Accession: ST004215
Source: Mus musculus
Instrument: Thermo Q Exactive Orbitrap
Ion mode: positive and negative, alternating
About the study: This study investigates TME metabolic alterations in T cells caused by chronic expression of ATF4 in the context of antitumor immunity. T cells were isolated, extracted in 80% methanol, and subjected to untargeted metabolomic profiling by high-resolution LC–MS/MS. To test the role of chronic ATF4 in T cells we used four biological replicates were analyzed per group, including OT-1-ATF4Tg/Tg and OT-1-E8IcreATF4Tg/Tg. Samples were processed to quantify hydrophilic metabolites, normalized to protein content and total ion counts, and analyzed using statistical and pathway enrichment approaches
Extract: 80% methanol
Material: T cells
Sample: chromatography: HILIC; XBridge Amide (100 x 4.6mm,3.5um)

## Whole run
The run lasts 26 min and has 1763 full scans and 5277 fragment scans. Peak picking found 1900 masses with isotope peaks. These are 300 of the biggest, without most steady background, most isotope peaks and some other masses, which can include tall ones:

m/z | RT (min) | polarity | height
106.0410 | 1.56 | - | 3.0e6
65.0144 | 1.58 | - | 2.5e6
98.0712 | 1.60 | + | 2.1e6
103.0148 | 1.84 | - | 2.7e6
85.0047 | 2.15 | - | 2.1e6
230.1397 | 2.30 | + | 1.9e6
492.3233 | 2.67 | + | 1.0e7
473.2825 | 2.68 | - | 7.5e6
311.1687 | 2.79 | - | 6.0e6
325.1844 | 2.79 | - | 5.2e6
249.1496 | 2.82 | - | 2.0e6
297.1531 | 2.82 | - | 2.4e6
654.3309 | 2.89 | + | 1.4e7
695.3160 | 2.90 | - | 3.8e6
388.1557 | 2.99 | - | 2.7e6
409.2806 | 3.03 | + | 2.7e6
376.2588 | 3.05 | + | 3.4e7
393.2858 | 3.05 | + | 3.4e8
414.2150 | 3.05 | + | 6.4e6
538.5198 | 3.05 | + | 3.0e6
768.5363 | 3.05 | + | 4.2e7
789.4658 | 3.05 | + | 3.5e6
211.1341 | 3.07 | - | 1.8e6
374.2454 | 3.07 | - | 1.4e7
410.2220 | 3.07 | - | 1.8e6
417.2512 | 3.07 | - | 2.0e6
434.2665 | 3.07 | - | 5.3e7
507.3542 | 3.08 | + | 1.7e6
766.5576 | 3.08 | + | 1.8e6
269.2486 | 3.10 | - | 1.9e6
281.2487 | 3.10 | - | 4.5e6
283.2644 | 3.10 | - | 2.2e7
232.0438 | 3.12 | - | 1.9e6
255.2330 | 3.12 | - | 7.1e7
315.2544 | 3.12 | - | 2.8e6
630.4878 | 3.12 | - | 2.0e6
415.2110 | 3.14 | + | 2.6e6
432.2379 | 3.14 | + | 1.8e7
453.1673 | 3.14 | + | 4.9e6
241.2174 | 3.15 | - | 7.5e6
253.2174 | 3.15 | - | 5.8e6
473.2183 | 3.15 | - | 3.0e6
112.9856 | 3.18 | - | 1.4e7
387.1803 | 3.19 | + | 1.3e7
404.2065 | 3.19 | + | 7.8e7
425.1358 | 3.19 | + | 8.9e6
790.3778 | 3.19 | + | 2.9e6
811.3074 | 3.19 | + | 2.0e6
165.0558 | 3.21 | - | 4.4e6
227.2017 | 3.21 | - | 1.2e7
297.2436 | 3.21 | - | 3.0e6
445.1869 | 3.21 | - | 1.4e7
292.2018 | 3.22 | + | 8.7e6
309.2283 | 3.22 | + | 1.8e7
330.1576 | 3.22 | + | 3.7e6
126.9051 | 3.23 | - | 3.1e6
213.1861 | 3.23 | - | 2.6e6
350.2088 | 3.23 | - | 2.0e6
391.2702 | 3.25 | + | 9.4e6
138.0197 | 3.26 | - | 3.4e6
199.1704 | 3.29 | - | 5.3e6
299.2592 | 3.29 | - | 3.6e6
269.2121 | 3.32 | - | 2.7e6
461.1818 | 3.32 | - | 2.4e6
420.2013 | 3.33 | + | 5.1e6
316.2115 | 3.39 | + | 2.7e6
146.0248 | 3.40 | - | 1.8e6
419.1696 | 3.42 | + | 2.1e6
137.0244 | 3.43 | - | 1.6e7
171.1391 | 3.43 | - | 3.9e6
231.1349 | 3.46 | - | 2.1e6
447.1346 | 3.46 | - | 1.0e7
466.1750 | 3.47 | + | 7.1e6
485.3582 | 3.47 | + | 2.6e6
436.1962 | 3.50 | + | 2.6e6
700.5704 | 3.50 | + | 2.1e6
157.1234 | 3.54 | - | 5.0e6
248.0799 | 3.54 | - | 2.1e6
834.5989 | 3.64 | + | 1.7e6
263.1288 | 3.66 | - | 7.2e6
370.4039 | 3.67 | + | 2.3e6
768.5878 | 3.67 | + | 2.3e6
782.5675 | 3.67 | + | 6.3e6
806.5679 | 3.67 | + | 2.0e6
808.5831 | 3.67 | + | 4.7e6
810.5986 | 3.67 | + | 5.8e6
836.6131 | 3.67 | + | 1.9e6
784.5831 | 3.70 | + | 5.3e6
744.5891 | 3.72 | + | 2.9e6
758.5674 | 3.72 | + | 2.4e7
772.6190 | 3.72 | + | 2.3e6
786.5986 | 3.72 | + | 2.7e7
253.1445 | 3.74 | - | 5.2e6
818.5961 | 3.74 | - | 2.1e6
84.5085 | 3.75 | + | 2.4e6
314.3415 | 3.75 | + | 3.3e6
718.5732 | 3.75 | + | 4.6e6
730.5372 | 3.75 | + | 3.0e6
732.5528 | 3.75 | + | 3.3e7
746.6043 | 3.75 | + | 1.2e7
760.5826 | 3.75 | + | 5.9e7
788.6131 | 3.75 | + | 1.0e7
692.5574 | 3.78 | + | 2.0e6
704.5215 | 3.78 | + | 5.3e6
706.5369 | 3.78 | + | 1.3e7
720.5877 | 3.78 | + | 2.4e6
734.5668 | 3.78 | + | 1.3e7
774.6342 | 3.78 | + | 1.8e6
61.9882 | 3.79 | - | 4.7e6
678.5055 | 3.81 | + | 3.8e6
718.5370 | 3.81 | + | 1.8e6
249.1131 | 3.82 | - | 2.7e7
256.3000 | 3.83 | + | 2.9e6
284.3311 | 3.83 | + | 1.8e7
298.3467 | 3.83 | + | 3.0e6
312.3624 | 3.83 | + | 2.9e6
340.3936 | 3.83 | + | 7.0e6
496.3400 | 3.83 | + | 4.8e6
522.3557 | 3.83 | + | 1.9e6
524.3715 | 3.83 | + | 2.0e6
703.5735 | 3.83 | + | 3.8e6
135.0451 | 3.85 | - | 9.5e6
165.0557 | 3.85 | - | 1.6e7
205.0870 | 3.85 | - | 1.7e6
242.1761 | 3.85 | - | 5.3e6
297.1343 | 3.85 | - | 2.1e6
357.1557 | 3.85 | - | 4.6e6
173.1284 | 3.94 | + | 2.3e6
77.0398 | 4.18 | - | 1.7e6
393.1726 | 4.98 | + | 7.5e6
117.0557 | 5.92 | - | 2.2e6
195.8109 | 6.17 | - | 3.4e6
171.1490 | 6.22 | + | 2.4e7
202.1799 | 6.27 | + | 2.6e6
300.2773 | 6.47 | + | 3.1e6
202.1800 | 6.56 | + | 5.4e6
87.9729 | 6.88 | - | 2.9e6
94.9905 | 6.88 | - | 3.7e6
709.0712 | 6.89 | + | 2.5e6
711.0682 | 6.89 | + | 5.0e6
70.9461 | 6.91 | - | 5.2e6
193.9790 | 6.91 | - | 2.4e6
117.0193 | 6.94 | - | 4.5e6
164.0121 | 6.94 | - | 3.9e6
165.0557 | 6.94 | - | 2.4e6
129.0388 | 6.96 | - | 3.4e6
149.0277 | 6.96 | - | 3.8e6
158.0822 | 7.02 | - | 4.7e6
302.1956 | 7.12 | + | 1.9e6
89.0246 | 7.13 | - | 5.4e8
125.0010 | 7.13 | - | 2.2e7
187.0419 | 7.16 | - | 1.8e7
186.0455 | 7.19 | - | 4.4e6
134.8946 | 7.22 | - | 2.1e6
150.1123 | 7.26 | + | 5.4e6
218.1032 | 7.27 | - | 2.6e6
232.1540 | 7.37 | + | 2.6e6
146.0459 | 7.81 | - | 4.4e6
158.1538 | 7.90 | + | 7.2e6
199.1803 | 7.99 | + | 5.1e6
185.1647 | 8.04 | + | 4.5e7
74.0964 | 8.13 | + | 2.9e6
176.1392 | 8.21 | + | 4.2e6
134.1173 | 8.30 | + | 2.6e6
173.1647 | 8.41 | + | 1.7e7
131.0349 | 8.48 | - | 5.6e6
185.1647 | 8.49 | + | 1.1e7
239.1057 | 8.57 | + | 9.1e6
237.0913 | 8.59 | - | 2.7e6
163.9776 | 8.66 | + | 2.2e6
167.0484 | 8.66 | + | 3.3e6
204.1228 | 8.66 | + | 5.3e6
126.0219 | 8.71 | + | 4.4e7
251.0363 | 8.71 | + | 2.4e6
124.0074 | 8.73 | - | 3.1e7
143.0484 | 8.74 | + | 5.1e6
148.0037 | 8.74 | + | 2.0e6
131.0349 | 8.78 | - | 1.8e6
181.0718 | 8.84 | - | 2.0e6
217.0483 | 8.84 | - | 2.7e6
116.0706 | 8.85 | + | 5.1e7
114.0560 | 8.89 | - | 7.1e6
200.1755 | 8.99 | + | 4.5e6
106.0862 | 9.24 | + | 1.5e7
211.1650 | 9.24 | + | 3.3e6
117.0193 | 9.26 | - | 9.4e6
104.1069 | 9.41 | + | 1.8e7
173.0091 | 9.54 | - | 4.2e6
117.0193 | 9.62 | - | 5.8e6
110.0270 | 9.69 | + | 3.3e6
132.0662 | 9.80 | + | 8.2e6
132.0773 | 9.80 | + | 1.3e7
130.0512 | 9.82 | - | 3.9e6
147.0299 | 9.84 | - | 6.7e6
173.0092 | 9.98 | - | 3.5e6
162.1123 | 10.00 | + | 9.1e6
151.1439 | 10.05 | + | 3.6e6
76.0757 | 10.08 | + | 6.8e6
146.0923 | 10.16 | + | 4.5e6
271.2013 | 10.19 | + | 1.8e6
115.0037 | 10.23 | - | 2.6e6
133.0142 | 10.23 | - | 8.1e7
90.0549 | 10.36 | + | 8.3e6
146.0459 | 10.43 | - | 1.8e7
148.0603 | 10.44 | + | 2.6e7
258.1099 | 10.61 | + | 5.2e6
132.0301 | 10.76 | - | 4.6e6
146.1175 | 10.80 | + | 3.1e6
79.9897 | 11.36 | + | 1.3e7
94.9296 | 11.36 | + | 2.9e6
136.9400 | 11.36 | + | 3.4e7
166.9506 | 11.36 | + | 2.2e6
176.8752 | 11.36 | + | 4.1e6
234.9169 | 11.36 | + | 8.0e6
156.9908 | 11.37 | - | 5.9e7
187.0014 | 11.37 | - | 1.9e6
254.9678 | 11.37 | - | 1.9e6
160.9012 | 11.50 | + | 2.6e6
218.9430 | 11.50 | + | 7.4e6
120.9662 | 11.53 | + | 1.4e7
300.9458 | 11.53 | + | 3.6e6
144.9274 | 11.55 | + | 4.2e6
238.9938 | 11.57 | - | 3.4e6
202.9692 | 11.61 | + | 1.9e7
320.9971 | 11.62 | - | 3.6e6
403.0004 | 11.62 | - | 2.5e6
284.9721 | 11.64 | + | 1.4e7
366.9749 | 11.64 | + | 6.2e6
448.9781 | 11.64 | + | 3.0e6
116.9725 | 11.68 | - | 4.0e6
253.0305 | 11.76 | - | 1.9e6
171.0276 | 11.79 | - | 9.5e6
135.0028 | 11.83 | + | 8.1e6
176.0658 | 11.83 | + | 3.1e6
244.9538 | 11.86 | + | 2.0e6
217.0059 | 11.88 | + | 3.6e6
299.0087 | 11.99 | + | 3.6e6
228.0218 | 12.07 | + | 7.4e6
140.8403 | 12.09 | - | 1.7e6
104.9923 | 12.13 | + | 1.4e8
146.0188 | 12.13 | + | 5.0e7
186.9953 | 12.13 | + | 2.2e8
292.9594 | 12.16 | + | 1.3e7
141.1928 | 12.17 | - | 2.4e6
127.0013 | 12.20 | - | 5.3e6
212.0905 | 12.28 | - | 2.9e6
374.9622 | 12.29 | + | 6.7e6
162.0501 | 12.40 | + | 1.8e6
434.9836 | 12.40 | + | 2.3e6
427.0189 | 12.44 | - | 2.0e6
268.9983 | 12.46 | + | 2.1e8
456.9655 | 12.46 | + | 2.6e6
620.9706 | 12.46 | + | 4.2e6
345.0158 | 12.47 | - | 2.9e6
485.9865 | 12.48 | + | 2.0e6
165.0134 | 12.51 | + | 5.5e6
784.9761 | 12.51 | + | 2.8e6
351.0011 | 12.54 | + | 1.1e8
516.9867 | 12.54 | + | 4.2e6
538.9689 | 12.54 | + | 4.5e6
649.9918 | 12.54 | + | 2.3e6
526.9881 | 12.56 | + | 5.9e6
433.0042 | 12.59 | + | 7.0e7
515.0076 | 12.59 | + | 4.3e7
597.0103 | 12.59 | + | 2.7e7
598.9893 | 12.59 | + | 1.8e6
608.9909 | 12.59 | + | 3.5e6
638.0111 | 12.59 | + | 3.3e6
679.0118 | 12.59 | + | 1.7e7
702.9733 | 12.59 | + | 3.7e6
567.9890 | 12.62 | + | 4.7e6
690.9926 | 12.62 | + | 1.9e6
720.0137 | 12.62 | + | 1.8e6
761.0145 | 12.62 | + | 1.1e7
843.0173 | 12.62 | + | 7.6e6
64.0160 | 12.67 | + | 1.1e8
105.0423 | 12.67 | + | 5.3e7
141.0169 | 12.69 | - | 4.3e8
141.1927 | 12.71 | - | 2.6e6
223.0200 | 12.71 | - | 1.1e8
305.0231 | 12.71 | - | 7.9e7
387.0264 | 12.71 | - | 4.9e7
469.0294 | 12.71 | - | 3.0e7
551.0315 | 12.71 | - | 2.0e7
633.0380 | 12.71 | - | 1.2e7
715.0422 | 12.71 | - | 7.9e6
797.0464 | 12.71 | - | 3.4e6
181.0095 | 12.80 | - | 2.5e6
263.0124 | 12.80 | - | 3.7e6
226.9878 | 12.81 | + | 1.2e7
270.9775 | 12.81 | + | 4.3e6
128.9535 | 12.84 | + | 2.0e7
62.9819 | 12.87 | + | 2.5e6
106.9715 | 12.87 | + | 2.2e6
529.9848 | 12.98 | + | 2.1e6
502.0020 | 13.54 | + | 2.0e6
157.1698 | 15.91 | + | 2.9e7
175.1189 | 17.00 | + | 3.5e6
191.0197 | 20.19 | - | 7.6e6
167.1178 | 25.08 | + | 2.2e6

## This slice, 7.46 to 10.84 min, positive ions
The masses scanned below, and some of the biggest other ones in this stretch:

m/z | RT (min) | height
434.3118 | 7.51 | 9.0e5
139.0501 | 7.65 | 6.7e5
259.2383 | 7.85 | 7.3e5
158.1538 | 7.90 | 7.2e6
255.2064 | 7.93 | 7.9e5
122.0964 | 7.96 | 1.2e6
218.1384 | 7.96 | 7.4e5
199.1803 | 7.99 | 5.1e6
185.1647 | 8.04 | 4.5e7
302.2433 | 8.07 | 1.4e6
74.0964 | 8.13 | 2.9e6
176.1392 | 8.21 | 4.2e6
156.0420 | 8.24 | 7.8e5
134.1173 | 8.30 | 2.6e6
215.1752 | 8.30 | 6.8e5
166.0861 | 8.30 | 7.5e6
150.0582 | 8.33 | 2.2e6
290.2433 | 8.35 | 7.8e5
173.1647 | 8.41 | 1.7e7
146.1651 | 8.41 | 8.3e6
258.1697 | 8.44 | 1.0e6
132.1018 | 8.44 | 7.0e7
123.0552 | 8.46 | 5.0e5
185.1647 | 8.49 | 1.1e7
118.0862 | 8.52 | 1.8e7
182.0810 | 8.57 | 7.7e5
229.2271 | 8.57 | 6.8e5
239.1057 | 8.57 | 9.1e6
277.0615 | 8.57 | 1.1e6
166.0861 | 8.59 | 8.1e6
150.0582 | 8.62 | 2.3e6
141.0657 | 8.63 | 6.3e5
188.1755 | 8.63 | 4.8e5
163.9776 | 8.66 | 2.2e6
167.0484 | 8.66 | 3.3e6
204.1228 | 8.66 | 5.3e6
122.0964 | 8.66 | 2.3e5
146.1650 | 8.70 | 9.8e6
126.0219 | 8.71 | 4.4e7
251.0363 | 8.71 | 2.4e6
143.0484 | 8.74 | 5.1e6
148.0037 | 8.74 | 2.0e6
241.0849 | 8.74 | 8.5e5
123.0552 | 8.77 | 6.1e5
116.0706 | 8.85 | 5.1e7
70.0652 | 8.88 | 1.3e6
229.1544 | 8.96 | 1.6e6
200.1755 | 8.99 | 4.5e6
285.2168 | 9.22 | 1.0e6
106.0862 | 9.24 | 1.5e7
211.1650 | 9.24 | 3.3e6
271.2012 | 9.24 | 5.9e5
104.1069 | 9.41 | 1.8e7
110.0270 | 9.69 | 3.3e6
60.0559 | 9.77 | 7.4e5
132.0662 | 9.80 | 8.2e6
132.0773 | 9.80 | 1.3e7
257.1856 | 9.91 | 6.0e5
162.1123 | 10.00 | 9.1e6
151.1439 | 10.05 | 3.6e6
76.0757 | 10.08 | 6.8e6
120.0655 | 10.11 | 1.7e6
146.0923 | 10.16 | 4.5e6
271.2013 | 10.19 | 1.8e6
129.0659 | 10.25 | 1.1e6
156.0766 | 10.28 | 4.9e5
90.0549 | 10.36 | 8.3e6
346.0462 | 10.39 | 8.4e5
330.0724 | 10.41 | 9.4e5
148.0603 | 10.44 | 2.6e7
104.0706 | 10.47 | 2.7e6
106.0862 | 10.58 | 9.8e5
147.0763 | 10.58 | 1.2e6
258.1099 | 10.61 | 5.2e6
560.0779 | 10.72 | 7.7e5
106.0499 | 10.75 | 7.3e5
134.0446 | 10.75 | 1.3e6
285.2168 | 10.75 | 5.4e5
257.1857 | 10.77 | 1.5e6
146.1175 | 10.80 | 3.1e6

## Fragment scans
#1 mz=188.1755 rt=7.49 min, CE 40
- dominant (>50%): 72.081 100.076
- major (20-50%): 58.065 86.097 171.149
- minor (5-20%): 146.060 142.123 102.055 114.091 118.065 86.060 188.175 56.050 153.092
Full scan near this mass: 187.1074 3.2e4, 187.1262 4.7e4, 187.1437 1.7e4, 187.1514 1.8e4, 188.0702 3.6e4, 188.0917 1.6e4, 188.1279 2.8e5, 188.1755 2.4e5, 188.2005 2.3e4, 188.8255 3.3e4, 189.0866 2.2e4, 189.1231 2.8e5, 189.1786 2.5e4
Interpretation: [M+H]+ of C9H21N3O. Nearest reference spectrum N1-Acetylspermidine, CC(=O)NCCCNCCCCN; the fit is partial, so an isomer is as likely. Belongs to Organic acids and derivatives / Carboximidic acids and derivatives.
Assigned peaks:
  188.175 = C9H22N3O+ precursor
  171.149 = C9H19N2O+ (loss of NH3)
  114.091 = C6H12NO+ (loss of C3H10N2)
  100.076 = C5H10NO+ (loss of C4H12N2)
  86.097 = C5H12N+
  72.081 = C4H10N+
  58.065 = C3H8N+

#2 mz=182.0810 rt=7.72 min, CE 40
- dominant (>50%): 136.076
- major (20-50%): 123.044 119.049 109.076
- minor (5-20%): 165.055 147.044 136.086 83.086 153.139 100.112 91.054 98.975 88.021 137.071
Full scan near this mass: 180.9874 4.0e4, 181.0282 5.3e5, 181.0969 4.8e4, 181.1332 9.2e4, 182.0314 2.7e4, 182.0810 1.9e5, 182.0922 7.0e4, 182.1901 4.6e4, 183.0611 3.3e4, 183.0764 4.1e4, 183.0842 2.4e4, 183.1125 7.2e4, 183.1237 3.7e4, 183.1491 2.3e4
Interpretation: Likely Tyrosine, NC(Cc1ccc(O)cc1)C(=O)O (C9H11NO3, [M+H]+). Class: Carboxylic acids and derivatives.
Candidates for C9H11NO3 [M+H]+, with the chance of each:
  Tyrosine, NC(Cc1ccc(O)cc1)C(=O)O 87%
  not listed 13%
Assigned peaks:
  165.055 = C9H9O3+ (loss of NH3)
  147.044 = C9H7O2+ (loss of H2O + NH3)
  136.076 = C8H10NO+ tyrosine immonium
  123.044 = C7H7O2+ (loss of C2H5NO)
  119.049 = C8H7O+ (loss of CH5NO2)
  91.054 = C7H7+ benzyl/tropylium
  83.086 = C6H11+ (loss of C3HNO3)

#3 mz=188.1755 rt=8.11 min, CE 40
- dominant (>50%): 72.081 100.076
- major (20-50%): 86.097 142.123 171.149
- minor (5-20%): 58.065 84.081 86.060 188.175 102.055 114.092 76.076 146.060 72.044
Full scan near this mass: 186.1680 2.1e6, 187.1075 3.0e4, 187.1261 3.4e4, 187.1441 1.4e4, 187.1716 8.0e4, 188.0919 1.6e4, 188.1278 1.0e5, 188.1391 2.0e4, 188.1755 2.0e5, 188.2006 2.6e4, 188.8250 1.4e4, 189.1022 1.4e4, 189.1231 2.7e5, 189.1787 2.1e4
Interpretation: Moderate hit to N1-Acetylspermidine, CC(=O)NCCCNCCCCN; C9H21N3O as [M+H]+. The formula is firmer than the structure. Compound class: Organic acids and derivatives / Carboximidic acids and derivatives.
Assigned peaks:
  188.175 = C9H22N3O+ precursor
  171.149 = C9H19N2O+ (loss of NH3)
  114.092 = C6H12NO+ (loss of C3H10N2)
  100.076 = C5H10NO+ (loss of C4H12N2)
  86.097 = C5H12N+
  84.081 = C5H10N+
  72.081 = C4H10N+
  72.044 = C3H6NO+
  58.065 = C3H8N+

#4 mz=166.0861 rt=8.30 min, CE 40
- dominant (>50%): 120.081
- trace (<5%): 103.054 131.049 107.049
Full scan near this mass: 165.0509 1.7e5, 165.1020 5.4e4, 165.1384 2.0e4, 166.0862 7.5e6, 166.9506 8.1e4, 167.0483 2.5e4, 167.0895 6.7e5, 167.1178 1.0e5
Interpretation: C9H11NO2, seen as [M+H]+; assigned to Phenylalanine, NC(Cc1ccccc1)C(=O)O. Class: Carboxylic acids and derivatives.
Candidates for C9H11NO2 [M+H]+, with the chance of each:
  Phenylalanine, NC(Cc1ccccc1)C(=O)O 94%
  not listed 6%
Assigned peaks:
  120.081 = C8H10N+ phenylalanine immonium
  103.054 = C8H7+ (loss of CH5NO2)

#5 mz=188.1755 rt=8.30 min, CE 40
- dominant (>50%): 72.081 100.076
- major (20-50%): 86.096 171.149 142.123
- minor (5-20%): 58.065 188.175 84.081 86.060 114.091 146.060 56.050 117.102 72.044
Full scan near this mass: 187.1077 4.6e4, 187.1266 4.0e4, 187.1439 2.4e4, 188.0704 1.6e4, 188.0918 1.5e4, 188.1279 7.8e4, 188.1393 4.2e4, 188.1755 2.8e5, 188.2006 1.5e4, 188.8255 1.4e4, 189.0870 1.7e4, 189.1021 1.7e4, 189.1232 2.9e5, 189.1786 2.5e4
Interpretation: Tentative: N1-Acetylspermidine (C9H21N3O, [M+H]+), C(CCN)CNCCCNC(C)=O, or a close isomer. Belongs to Organic acids and derivatives > Carboximidic acids and derivatives.
Assigned peaks:
  188.175 = C9H22N3O+ precursor
  171.149 = C9H19N2O+ (loss of NH3)
  117.102 = C5H13N2O+ (loss of C4H9N)
  114.091 = C6H12NO+ (loss of C3H10N2)
  100.076 = C5H10NO+ (loss of C4H12N2)
  86.096 = C5H12N+
  84.081 = C5H10N+
  72.081 = C4H10N+
  72.044 = C3H6NO+
  58.065 = C3H8N+

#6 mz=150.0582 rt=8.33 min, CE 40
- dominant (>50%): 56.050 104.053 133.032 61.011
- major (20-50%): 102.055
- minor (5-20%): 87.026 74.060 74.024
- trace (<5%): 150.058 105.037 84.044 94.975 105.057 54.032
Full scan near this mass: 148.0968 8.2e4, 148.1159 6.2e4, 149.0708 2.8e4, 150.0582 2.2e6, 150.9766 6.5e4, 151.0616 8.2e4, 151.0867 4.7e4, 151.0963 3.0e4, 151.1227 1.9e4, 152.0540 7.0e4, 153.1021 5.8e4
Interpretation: Neutral formula C5H11NO2S ([M+H]+); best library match Methionine, SMILES CSCCC(N)C(=O)O. Belongs to Organic acids and derivatives / Carboxylic acids and derivatives.
Assigned peaks:
  150.058 = C5H12NO2S+ precursor
  133.032 = C5H9O2S+ (loss of NH3)
  105.037 = C4H9OS+ (loss of CH3NO)
  104.053 = C4H10NS+ (loss of CH2O2)
  102.055 = C4H8NO2+ (loss of CH4S)
  87.026 = C4H7S+ (loss of CH5NO2)
  84.044 = C4H6NO+
  74.060 = C3H8NO+ (loss of C2H4OS)
  74.024 = C2H4NO2+ (loss of C3H8S)
  61.011 = C2H5S+ (loss of C3H7NO2)
  56.050 = C3H6N+ (loss of C2H6O2S)

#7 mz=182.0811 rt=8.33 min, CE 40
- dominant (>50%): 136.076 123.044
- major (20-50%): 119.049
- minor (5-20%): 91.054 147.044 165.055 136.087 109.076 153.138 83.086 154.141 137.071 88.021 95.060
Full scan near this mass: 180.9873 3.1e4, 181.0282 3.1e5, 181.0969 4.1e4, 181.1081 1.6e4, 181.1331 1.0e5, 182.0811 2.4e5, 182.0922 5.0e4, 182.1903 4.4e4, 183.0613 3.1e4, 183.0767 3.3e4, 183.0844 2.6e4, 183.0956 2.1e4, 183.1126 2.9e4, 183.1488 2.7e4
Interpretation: [M+H]+, C9H11NO3, NC(Cc1ccc(O)cc1)C(=O)O, Tyrosine [level 2]. Class: Organic acids and derivatives > Carboxylic acids and derivatives.
Assigned peaks:
  165.055 = C9H9O3+ (loss of NH3)
  147.044 = C9H7O2+ (loss of H2O + NH3)
  136.076 = C8H10NO+ (loss of CH2O2)
  123.044 = C7H7O2+ (loss of C2H5NO)
  119.049 = C8H7O+ (loss of CH5NO2)
  91.054 = C7H7+ (loss of C2H5NO3)

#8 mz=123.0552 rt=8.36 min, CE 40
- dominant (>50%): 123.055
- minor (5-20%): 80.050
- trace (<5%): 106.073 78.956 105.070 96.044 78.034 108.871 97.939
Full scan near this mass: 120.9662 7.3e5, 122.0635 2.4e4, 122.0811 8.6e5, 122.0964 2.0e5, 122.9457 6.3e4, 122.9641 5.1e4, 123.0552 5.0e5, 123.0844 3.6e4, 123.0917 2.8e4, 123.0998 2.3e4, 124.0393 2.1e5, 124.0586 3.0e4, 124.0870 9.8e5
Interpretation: C6H6N2O, seen as [M+H]+; assigned to Nicotinamide, NC(=O)c1cccnc1. Class: Pyridines and derivatives.
Candidates for C6H6N2O [M+H]+, with the chance of each:
  Nicotinamide, NC(=O)c1cccnc1 93%
  not listed 7%
Assigned peaks:
  123.055 = C6H7N2O+ precursor
  96.044 = C5H6NO+ (loss of HCN)
  80.050 = C5H6N+ (loss of HNCO)
  78.034 = C5H4N+ (loss of CH3NO)

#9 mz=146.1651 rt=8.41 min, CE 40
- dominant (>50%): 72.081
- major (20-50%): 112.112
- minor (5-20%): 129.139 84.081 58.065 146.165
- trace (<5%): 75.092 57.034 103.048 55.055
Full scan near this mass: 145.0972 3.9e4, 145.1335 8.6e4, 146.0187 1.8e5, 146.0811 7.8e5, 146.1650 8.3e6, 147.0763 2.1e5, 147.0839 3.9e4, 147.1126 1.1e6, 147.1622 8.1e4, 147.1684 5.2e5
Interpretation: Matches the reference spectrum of spermidine. Formula C7H19N3, ion [M+H]+, structure NCCCCNCCCN. Class: Organic nitrogen compounds / Organonitrogen compounds.
Assigned peaks:
  146.165 = C7H20N3+ precursor
  129.139 = C7H17N2+ (loss of NH3)
  75.092 = C3H11N2+ (loss of C4H9N)
  72.081 = C4H10N+ from *CCCCN
  58.065 = C3H8N+ (loss of C4H12N2)
  55.055 = C4H7+

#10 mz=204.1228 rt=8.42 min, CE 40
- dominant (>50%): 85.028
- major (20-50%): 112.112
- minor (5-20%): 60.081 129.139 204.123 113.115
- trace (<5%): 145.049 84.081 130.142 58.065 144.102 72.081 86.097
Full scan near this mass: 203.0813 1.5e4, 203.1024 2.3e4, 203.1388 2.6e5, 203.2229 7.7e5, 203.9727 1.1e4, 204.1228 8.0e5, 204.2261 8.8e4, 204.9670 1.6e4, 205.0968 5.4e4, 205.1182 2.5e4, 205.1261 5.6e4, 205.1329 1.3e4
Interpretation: Composition C9H18NO4+; not identified further.
Assigned peaks:
  204.123 = C9H18NO4+ precursor
  145.049 = C6H9O4+ (loss of C3H9N)
  112.112 = C7H14N+ (loss of C2H4O4)
  85.028 = C4H5O2+
  84.081 = C5H10N+
  60.081 = C3H10N+

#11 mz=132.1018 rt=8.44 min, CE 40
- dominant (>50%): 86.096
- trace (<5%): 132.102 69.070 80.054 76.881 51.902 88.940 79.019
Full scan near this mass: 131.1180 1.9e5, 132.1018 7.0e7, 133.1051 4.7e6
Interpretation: C6H14NO2+; most likely C6H13NO2 as [M+H]+. No structure assigned. Class: Carboxylic acids and derivatives.
Candidates for C6H13NO2 [M+H]+, with the chance of each:
  Leucine, CC(C)CC(N)C(=O)O 48%
  Isoleucine, CCC(C)C(N)C(=O)O 8%
  Norleucine, CCCCC(N)C(=O)O 3%
  not listed 41%
Assigned peaks:
  132.102 = C6H14NO2+ precursor
  86.096 = C5H12N+ (loss of CH2O2)

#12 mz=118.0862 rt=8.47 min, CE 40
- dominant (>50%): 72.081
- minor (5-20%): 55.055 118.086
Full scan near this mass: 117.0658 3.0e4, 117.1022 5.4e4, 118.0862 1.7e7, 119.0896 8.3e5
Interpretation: Composition C5H12NO2+; not identified further. Class: Carboxylic acids and derivatives.
Assigned peaks:
  118.086 = C5H12NO2+ precursor
  72.081 = C4H10N+ (loss of CH2O2)
  55.055 = C4H7+ (loss of CH5NO2)

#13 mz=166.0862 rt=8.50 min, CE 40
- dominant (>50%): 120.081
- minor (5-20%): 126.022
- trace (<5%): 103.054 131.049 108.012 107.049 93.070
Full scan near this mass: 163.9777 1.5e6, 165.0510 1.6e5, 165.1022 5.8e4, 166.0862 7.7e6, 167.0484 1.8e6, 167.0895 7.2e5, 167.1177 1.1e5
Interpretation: [M+H]+ of Phenylalanine (C9H11NO2); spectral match. NC(Cc1ccccc1)C(=O)O. Compound class: Organic acids and derivatives > Carboxylic acids and derivatives.
Assigned peaks:
  131.049 = C9H7O+ (loss of H2O + NH3)
  120.081 = C8H10N+ (loss of CH2O2)
  107.049 = C7H7O+ (loss of C2H5NO)
  103.054 = C8H7+ (loss of CH5NO2)
  93.070 = C7H9+ (loss of C2H3NO2)

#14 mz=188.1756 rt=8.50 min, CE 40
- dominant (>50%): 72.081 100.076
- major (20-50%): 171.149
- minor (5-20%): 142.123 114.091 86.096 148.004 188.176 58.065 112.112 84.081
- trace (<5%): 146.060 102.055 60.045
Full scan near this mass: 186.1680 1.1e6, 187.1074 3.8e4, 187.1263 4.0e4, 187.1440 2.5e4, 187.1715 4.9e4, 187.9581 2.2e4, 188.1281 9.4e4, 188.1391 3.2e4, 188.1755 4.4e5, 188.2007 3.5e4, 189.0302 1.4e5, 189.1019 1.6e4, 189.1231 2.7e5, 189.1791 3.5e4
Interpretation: Neutral formula C9H21N3O ([M+H]+); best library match N1-Acetylspermidine, SMILES CC(=O)NCCCNCCCCN. Compound class: Carboximidic acids and derivatives.
Assigned peaks:
  188.176 = C9H22N3O+ precursor
  171.149 = C9H19N2O+ (loss of NH3)
  114.091 = C6H12NO+ (loss of C3H10N2)
  112.112 = C7H14N+ (loss of C2H8N2O)
  100.076 = C5H10NO+ from *CCCNC(C)=O
  86.096 = C5H12N+
  84.081 = C5H10N+
  72.081 = C4H10N+ from *CCCCN
  58.065 = C3H8N+

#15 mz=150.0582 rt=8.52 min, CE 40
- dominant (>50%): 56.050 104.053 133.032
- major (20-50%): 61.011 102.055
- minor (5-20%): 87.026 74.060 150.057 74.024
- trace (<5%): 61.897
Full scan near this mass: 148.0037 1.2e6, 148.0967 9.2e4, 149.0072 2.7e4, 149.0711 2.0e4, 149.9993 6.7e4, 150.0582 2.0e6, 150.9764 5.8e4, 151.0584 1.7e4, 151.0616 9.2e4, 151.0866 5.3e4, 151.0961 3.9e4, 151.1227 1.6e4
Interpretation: C5H11NO2S, seen as [M+H]+. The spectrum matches Methionine, CSCCC(N)C(=O)O (MSI level 2). Class: Carboxylic acids and derivatives.
Assigned peaks:
  150.057 = C5H12NO2S+ precursor
  133.032 = C5H9O2S+ (loss of NH3)
  104.053 = C4H10NS+ (loss of CH2O2)
  102.055 = C4H8NO2+ (loss of CH4S)
  87.026 = C4H7S+ (loss of CH5NO2)
  74.060 = C3H8NO+ (loss of C2H4OS)
  74.024 = C2H4NO2+ (loss of C3H8S)
  61.011 = C2H5S+ (loss of C3H7NO2)
  56.050 = C3H6N+ (loss of C2H6O2S)

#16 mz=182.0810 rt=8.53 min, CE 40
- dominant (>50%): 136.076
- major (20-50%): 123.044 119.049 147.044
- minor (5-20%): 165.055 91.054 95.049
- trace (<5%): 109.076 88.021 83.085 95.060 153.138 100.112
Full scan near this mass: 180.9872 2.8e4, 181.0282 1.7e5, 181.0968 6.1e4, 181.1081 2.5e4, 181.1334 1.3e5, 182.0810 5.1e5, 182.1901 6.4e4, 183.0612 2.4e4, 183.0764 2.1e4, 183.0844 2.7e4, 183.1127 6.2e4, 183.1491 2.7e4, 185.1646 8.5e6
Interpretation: Tyrosine, C9H11NO3, [M+H]+, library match (level 2). SMILES NC(Cc1ccc(O)cc1)C(=O)O. Belongs to Organic acids and derivatives > Carboxylic acids and derivatives.
Assigned peaks:
  165.055 = C9H9O3+ (loss of NH3)
  147.044 = C9H7O2+ (loss of H2O + NH3)
  136.076 = C8H10NO+ (loss of CH2O2)
  123.044 = C7H7O2+ (loss of C2H5NO)
  119.049 = C8H7O+ (loss of CH5NO2)
  95.049 = C6H7O+ (loss of C3H5NO2)
  91.054 = C7H7+ (loss of C2H5NO3)

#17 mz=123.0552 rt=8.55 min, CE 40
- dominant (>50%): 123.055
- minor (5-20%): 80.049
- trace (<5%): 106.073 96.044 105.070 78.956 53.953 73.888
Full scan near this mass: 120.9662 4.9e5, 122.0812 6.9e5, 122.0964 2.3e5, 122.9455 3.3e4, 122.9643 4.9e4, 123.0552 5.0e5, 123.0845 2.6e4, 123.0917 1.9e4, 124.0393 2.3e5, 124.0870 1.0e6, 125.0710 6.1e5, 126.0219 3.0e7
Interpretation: C6H6N2O, seen as [M+H]+; assigned to Nicotinamide, NC(=O)c1cccnc1. Class: Pyridines and derivatives.
Candidates for C6H6N2O [M+H]+, with the chance of each:
  Nicotinamide, NC(=O)c1cccnc1 92%
  not listed 8%
Assigned peaks:
  123.055 = C6H7N2O+ precursor
  96.044 = C5H6NO+ (loss of HCN)
  80.049 = C5H6N+ (loss of HNCO)

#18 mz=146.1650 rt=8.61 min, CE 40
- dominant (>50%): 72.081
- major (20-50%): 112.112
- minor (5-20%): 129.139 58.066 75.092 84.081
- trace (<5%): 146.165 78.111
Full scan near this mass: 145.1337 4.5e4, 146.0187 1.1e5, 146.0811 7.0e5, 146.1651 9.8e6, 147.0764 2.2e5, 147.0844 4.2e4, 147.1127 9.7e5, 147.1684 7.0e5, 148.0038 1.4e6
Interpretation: [M+H]+ of spermidine (C7H19N3); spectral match. NCCCCNCCCN. Class: Organic nitrogen compounds / Organonitrogen compounds.
Assigned peaks:
  146.165 = C7H20N3+ precursor
  129.139 = C7H17N2+ (loss of NH3)
  75.092 = C3H11N2+ (loss of C4H9N)
  72.081 = C4H10N+ from *CCCCN
  58.066 = C3H8N+ (loss of C4H12N2)

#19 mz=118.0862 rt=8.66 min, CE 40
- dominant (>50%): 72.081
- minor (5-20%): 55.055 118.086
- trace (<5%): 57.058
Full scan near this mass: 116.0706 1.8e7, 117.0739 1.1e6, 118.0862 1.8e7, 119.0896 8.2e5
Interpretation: Composition C5H12NO2+; not identified further. Class: Carboxylic acids and derivatives.
Assigned peaks:
  118.086 = C5H12NO2+ precursor
  72.081 = C4H10N+ (loss of CH2O2)
  55.055 = C4H7+ (loss of CH5NO2)

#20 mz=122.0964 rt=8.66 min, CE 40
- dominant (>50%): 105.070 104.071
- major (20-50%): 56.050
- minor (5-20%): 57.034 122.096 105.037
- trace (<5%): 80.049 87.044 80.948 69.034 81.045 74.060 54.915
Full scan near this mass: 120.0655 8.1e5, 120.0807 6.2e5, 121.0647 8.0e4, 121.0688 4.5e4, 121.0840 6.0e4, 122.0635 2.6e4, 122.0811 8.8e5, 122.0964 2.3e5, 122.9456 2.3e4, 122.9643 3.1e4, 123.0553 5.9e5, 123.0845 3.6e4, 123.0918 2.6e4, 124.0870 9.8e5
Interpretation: Composition C8H12N+; not identified further.
Candidates for C8H11N [M+H]+, with the chance of each:
  Phenethylamine, NCCc1ccccc1 25%
  not listed 75%
Assigned peaks:
  122.096 = C8H12N+ precursor
  105.070 = C8H9+ (loss of NH3)
  80.049 = C5H6N+ (loss of C3H6)
  56.050 = C3H6N+ (loss of C5H6)

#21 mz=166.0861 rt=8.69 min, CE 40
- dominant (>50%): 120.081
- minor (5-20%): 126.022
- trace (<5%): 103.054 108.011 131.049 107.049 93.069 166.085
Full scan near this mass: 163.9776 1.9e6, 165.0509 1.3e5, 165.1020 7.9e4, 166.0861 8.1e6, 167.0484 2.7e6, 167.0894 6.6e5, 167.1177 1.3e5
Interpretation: Phenylalanine, C9H11NO2, [M+H]+, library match (level 2). SMILES NC(Cc1ccccc1)C(=O)O. Class: Organic acids and derivatives / Carboxylic acids and derivatives.
Assigned peaks:
  166.085 = C9H12NO2+ precursor
  131.049 = C9H7O+ (loss of H2O + NH3)
  120.081 = C8H10N+ (loss of CH2O2)
  107.049 = C7H7O+ (loss of C2H5NO)
  103.054 = C8H7+ (loss of CH5NO2)
  93.069 = C7H9+ (loss of C2H3NO2)

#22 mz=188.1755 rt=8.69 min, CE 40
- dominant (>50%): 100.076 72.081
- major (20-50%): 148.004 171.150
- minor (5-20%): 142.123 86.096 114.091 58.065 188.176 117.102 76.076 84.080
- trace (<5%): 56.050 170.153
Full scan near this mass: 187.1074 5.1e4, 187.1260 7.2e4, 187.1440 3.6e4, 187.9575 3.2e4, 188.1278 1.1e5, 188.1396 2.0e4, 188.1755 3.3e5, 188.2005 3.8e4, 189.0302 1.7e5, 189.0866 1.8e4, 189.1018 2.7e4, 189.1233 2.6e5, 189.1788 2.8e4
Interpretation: Formula C9H21N3O, ion [M+H]+. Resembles N1-Acetylspermidine (CC(=O)NCCCNCCCCN) but not peak for peak; possibly an isomer. Compound class: Organic acids and derivatives > Carboximidic acids and derivatives.
Assigned peaks:
  188.176 = C9H22N3O+ precursor
  171.150 = C9H19N2O+ (loss of NH3)
  117.102 = C5H13N2O+ (loss of C4H9N)
  114.091 = C6H12NO+ (loss of C3H10N2)
  100.076 = C5H10NO+ (loss of C4H12N2)
  86.096 = C5H12N+
  84.080 = C5H10N+
  72.081 = C4H10N+
  58.065 = C3H8N+

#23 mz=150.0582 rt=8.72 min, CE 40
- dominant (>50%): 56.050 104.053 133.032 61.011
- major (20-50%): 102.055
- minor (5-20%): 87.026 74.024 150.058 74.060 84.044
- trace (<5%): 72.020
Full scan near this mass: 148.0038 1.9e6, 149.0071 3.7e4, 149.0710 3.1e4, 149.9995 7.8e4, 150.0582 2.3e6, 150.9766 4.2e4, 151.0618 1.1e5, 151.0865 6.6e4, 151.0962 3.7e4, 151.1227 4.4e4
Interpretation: Level 2: Methionine | C5H11NO2S | [M+H]+ | CSCCC(N)C(=O)O. Compound class: Carboxylic acids and derivatives.
Assigned peaks:
  150.058 = C5H12NO2S+ precursor
  133.032 = C5H9O2S+ (loss of NH3)
  104.053 = C4H10NS+ (loss of CH2O2)
  102.055 = C4H8NO2+ (loss of CH4S)
  87.026 = C4H7S+ (loss of CH5NO2)
  84.044 = C4H6NO+
  74.060 = C3H8NO+ (loss of C2H4OS)
  74.024 = C2H4NO2+ (loss of C3H8S)
  61.011 = C2H5S+ (loss of C3H7NO2)
  56.050 = C3H6N+ (loss of C2H6O2S)

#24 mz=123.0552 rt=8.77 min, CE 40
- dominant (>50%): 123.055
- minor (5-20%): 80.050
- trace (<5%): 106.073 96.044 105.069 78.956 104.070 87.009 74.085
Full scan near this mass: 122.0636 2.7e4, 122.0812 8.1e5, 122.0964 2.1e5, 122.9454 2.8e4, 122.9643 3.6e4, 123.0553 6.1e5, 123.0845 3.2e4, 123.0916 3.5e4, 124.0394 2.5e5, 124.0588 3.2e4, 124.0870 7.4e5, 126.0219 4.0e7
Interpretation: C6H6N2O, seen as [M+H]+; assigned to Nicotinamide, NC(=O)c1cccnc1. Class: Pyridines and derivatives.
Candidates for C6H6N2O [M+H]+, with the chance of each:
  Nicotinamide, NC(=O)c1cccnc1 93%
  not listed 7%
Assigned peaks:
  123.055 = C6H7N2O+ precursor
  96.044 = C5H6NO+ (loss of HCN)
  80.050 = C5H6N+ (loss of HNCO)

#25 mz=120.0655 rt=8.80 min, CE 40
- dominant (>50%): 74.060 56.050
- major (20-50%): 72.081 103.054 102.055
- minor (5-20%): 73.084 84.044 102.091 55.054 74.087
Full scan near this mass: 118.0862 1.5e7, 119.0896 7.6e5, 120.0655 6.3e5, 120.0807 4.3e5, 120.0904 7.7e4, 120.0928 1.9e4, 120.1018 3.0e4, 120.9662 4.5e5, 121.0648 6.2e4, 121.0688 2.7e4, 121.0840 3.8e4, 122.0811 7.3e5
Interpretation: C4H10NO3+; most likely C4H9NO3 as [M+H]+. No structure assigned. Class: Carboxylic acids and derivatives.
Candidates for C4H9NO3 [M+H]+, with the chance of each:
  threonine, CC(O)C(N)C(=O)O 16%
  not listed 84%
Assigned peaks:
  102.055 = C4H8NO2+ (loss of H2O)
  84.044 = C4H6NO+ (loss of 2 H2O)
  74.060 = C3H8NO+ (loss of CH2O2)
  56.050 = C3H6N+ (loss of CH2O2 + H2O)

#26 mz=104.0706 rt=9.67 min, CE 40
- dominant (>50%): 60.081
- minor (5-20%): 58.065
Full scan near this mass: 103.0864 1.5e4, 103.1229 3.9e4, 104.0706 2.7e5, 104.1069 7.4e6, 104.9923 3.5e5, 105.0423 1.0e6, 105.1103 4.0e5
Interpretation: C4H10NO2+; most likely C4H9NO2 as [M+H]+. No structure assigned. Class: Carboxylic acids and derivatives. The spectrum may be mixed.
Candidates, with the chance of each:
  2-aminobutyric acid, CCC(N)C(=O)O as [M+H]+ 13%
  N-Ethylglycine, CCNCC(=O)O as [M+H]+ 7%
  carboxy(trimethyl)azanium, C[N+](C)(C)C(=O)O as [M]+ 5%
  Dimethylglycine, CN(C)CC(=O)O as [M+H]+ 4%
  N-Methyl-alanine, CNC(C)C(=O)O as [M+H]+ 3%
  not listed 68%
Assigned peaks:
  60.081 = C3H10N+ (loss of CO2)
  58.065 = C3H8N+ (loss of CH2O2)

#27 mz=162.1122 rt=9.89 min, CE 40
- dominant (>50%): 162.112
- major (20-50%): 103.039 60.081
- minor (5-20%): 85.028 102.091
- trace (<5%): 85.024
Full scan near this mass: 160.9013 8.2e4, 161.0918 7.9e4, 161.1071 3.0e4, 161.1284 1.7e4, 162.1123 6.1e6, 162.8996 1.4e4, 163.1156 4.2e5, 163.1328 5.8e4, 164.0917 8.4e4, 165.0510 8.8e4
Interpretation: Composition C7H16NO3+; not identified further.
Assigned peaks:
  162.112 = C7H16NO3+ precursor
  103.039 = C4H7O3+ (loss of C3H9N)
  102.091 = C5H12NO+ (loss of C2H4O2)
  85.028 = C4H5O2+
  60.081 = C3H10N+

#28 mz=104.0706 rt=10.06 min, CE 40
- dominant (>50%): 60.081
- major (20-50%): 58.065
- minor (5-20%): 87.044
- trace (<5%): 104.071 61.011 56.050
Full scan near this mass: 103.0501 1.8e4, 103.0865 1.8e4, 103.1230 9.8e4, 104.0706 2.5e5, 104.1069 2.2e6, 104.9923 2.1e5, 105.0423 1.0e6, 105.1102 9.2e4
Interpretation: C4H10NO2+; most likely C4H9NO2 as [M+H]+. No structure assigned.
Candidates, with the chance of each:
  gamma-Butyrolactone, O=C1CCCO1 as [M+NH4]+ 16%
  N-Ethylglycine, CCNCC(=O)O as [M+H]+ 5%
  propylcarbamic acid, CCCNC(=O)O as [M+H]+ 4%
  3-amino-1-hydroxybutan-2-one, CC(N)C(=O)CO as [M+H]+ 4%
  2-aminobutyric acid, CCC(N)C(=O)O as [M+H]+ 3%
  not listed 68%
Assigned peaks:
  104.071 = C4H10NO2+ precursor
  87.044 = C4H7O2+ (loss of NH3)
  60.081 = C3H10N+ (loss of CO2)
  58.065 = C3H8N+ (loss of CH2O2)
  56.050 = C3H6N+ (loss of CH4O2)

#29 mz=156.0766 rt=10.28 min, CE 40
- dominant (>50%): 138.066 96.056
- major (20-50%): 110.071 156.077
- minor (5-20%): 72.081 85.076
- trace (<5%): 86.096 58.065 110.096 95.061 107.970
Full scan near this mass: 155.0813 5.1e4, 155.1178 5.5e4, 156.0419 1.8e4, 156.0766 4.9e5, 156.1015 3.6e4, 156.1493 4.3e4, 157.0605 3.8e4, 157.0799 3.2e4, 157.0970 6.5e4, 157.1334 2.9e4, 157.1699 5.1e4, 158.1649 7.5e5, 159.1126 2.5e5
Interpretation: C6H10N3O2+; most likely C6H9N3O2 as [M+H]+. No structure assigned.
Assigned peaks:
  156.077 = C6H10N3O2+ precursor
  138.066 = C6H8N3O+ (loss of H2O)
  110.071 = C5H8N3+ (loss of CH2O2)
  96.056 = C4H6N3+ (loss of C2H4O2)
  85.076 = C4H9N2+ (loss of C2HNO2)
  72.081 = C4H10N+ (loss of C2N2O2)

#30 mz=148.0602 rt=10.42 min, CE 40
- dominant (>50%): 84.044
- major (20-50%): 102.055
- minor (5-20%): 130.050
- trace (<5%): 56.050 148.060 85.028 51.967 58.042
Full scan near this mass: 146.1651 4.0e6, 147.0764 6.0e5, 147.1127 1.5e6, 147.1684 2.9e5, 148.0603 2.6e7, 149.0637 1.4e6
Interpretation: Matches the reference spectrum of glutamic acid. Formula C5H9NO4, ion [M+H]+, structure NC(CCC(=O)O)C(=O)O. Belongs to Carboxylic acids and derivatives.
Assigned peaks:
  148.060 = C5H10NO4+ precursor
  130.050 = C5H8NO3+ (loss of H2O)
  102.055 = C4H8NO2+ (loss of CH2O2)
  85.028 = C4H5O2+ (loss of CH5NO2)
  84.044 = C4H6NO+ (loss of CH2O2 + H2O)
  56.050 = C3H6N+ (loss of C2H4O4)

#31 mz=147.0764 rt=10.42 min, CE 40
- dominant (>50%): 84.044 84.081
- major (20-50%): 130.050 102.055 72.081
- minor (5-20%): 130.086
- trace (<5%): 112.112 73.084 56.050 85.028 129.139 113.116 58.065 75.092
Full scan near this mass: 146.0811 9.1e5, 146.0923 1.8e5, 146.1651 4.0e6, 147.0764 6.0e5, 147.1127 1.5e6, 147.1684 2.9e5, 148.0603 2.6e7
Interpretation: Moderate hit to Glutamine, C(CC(N)C(=O)O)C(=N)O; C5H10N2O3 as [M+H]+. The formula is firmer than the structure. Class: Organic acids and derivatives > Carboxylic acids and derivatives.
Assigned peaks:
  130.050 = C5H8NO3+ (loss of NH3)
  102.055 = C4H8NO2+ (loss of CH3NO)
  85.028 = C4H5O2+ (loss of CH6N2O)
  84.044 = C4H6NO+ (loss of CH5NO2)
  56.050 = C3H6N+ (loss of C2H5NO3)

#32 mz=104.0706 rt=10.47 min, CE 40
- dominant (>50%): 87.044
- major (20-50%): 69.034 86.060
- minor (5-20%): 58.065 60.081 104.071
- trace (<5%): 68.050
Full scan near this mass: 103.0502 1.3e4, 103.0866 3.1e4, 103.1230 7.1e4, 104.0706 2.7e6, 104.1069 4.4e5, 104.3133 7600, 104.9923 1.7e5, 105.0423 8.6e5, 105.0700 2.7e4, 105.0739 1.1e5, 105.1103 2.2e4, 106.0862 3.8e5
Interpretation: [M+H]+ of gamma-Aminobutyric acid (C4H9NO2); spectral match. NCCCC(=O)O The spectrum does not separate it from 3-aminoisobutanoic acid (CC(CN)C(=O)O). Compound class: Organic acids and derivatives / Carboxylic acids and derivatives.
Assigned peaks:
  104.071 = C4H10NO2+ precursor
  87.044 = C4H7O2+ (loss of NH3)
  86.060 = C4H8NO+ (loss of H2O)
  69.034 = C4H5O+ (loss of H2O + NH3)
  68.050 = C4H6N+ (loss of 2 H2O)
  60.081 = C3H10N+ (loss of CO2)

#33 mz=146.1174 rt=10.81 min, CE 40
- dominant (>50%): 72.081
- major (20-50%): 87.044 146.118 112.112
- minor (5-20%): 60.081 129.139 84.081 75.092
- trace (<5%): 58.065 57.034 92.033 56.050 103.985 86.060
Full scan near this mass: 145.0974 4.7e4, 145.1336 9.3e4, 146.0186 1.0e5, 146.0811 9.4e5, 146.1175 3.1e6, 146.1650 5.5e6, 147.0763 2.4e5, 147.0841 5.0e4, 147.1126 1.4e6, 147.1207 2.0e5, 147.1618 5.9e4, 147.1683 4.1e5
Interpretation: Composition C7H16NO2+; not identified further.
Assigned peaks:
  146.118 = C7H16NO2+ precursor
  87.044 = C4H7O2+ (loss of C3H9N)
  84.081 = C5H10N+ (loss of C2H6O2)
  72.081 = C4H10N+ (loss of C3H6O2)
  60.081 = C3H10N+ (loss of C4H6O2)
  58.065 = C3H8N+ (loss of C4H8O2)

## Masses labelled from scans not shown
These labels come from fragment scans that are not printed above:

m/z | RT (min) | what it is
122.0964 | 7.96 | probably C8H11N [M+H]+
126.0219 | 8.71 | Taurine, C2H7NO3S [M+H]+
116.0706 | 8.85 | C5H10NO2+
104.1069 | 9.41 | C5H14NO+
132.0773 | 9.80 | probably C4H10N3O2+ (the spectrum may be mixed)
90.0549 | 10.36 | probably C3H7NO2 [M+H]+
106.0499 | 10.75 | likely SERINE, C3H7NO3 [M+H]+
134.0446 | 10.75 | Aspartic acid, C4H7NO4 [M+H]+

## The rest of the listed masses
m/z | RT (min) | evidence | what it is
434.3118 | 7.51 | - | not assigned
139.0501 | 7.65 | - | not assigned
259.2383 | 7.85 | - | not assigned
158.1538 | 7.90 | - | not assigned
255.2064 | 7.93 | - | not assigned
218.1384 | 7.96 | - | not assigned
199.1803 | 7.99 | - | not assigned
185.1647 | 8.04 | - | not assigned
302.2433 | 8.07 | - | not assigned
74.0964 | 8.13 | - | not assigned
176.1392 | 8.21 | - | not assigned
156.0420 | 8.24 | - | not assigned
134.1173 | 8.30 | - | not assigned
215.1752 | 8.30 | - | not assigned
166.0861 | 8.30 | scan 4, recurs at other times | Phenylalanine, C9H11NO2 [M+H]+ (perhaps background, or a peak's tail)
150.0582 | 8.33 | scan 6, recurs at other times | putatively Methionine, C5H11NO2S [M+H]+ (perhaps background, or a peak's tail)
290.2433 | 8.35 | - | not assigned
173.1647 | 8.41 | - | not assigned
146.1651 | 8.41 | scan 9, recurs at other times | putatively spermidine, C7H19N3 [M+H]+ (perhaps background, or a peak's tail)
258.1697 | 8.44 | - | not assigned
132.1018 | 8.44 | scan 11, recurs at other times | probably C6H13NO2 [M+H]+ (perhaps background, or a peak's tail)
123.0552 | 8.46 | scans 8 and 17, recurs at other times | Nicotinamide, C6H6N2O [M+H]+ (perhaps background, or a peak's tail)
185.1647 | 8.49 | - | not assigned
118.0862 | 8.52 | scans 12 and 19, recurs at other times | C5H12NO2+ (perhaps background, or a peak's tail)
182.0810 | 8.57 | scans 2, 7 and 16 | likely Tyrosine, C9H11NO3 [M+H]+
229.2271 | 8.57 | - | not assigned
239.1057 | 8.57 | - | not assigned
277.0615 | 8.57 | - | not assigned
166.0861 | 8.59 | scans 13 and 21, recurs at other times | putatively Phenylalanine, C9H11NO2 [M+H]+ (perhaps background, or a peak's tail)
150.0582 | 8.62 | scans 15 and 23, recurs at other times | putatively Methionine, C5H11NO2S [M+H]+ (perhaps background, or a peak's tail)
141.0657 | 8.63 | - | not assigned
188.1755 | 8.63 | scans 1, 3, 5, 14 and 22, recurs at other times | putatively N1-Acetylspermidine, C9H21N3O [M+H]+ (perhaps background, or a peak's tail)
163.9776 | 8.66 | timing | probably [M+K]+ of the molecule that gives 126.0219 (Taurine)
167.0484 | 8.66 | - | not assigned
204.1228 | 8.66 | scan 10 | C9H18NO4+
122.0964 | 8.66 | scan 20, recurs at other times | C8H12N+ (perhaps background, or a peak's tail)
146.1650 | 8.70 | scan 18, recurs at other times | putatively spermidine, C7H19N3 [M+H]+ (perhaps background, or a peak's tail)
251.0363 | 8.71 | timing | probably [2M+H]+ of the molecule that gives 126.0219 (Taurine)
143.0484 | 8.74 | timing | probably [M+NH4]+ of the molecule that gives 126.0219 (Taurine)
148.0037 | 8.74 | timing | probably [M+Na]+ of the molecule that gives 126.0219 (Taurine)
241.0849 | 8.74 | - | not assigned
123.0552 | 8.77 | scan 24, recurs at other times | Nicotinamide, C6H6N2O [M+H]+ (perhaps background, or a peak's tail)
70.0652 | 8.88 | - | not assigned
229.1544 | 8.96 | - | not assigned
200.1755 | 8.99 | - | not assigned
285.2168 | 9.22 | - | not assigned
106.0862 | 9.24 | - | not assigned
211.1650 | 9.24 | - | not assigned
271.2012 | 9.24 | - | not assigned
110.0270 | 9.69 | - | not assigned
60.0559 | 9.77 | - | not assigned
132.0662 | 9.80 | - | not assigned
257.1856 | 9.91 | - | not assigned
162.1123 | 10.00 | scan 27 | C7H16NO3+
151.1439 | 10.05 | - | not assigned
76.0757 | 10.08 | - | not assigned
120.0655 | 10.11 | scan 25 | probably C4H9NO3 [M+H]+
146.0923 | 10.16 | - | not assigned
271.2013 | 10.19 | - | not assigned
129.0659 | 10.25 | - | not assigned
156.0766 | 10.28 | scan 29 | probably C6H9N3O2 [M+H]+
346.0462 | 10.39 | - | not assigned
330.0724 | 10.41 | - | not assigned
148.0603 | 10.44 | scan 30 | putatively glutamic acid, C5H9NO4 [M+H]+
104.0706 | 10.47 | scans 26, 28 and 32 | putatively gamma-Aminobutyric acid or an isomer, C4H9NO2 [M+H]+
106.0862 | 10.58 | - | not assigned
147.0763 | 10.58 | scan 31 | tentatively Glutamine or an isomer, C5H10N2O3 [M+H]+
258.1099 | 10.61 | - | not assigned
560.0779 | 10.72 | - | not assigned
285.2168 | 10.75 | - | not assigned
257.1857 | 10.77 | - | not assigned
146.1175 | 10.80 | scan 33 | C7H16NO2+

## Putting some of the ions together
- At 8.71 min, 5 masses probably come from one molecule, Taurine (C2H7NO3S): 126.0219 [M+H]+, 148.0037 [M+Na]+, 143.0484 [M+NH4]+, 163.9776 [M+K]+ and 251.0363 [2M+H]+.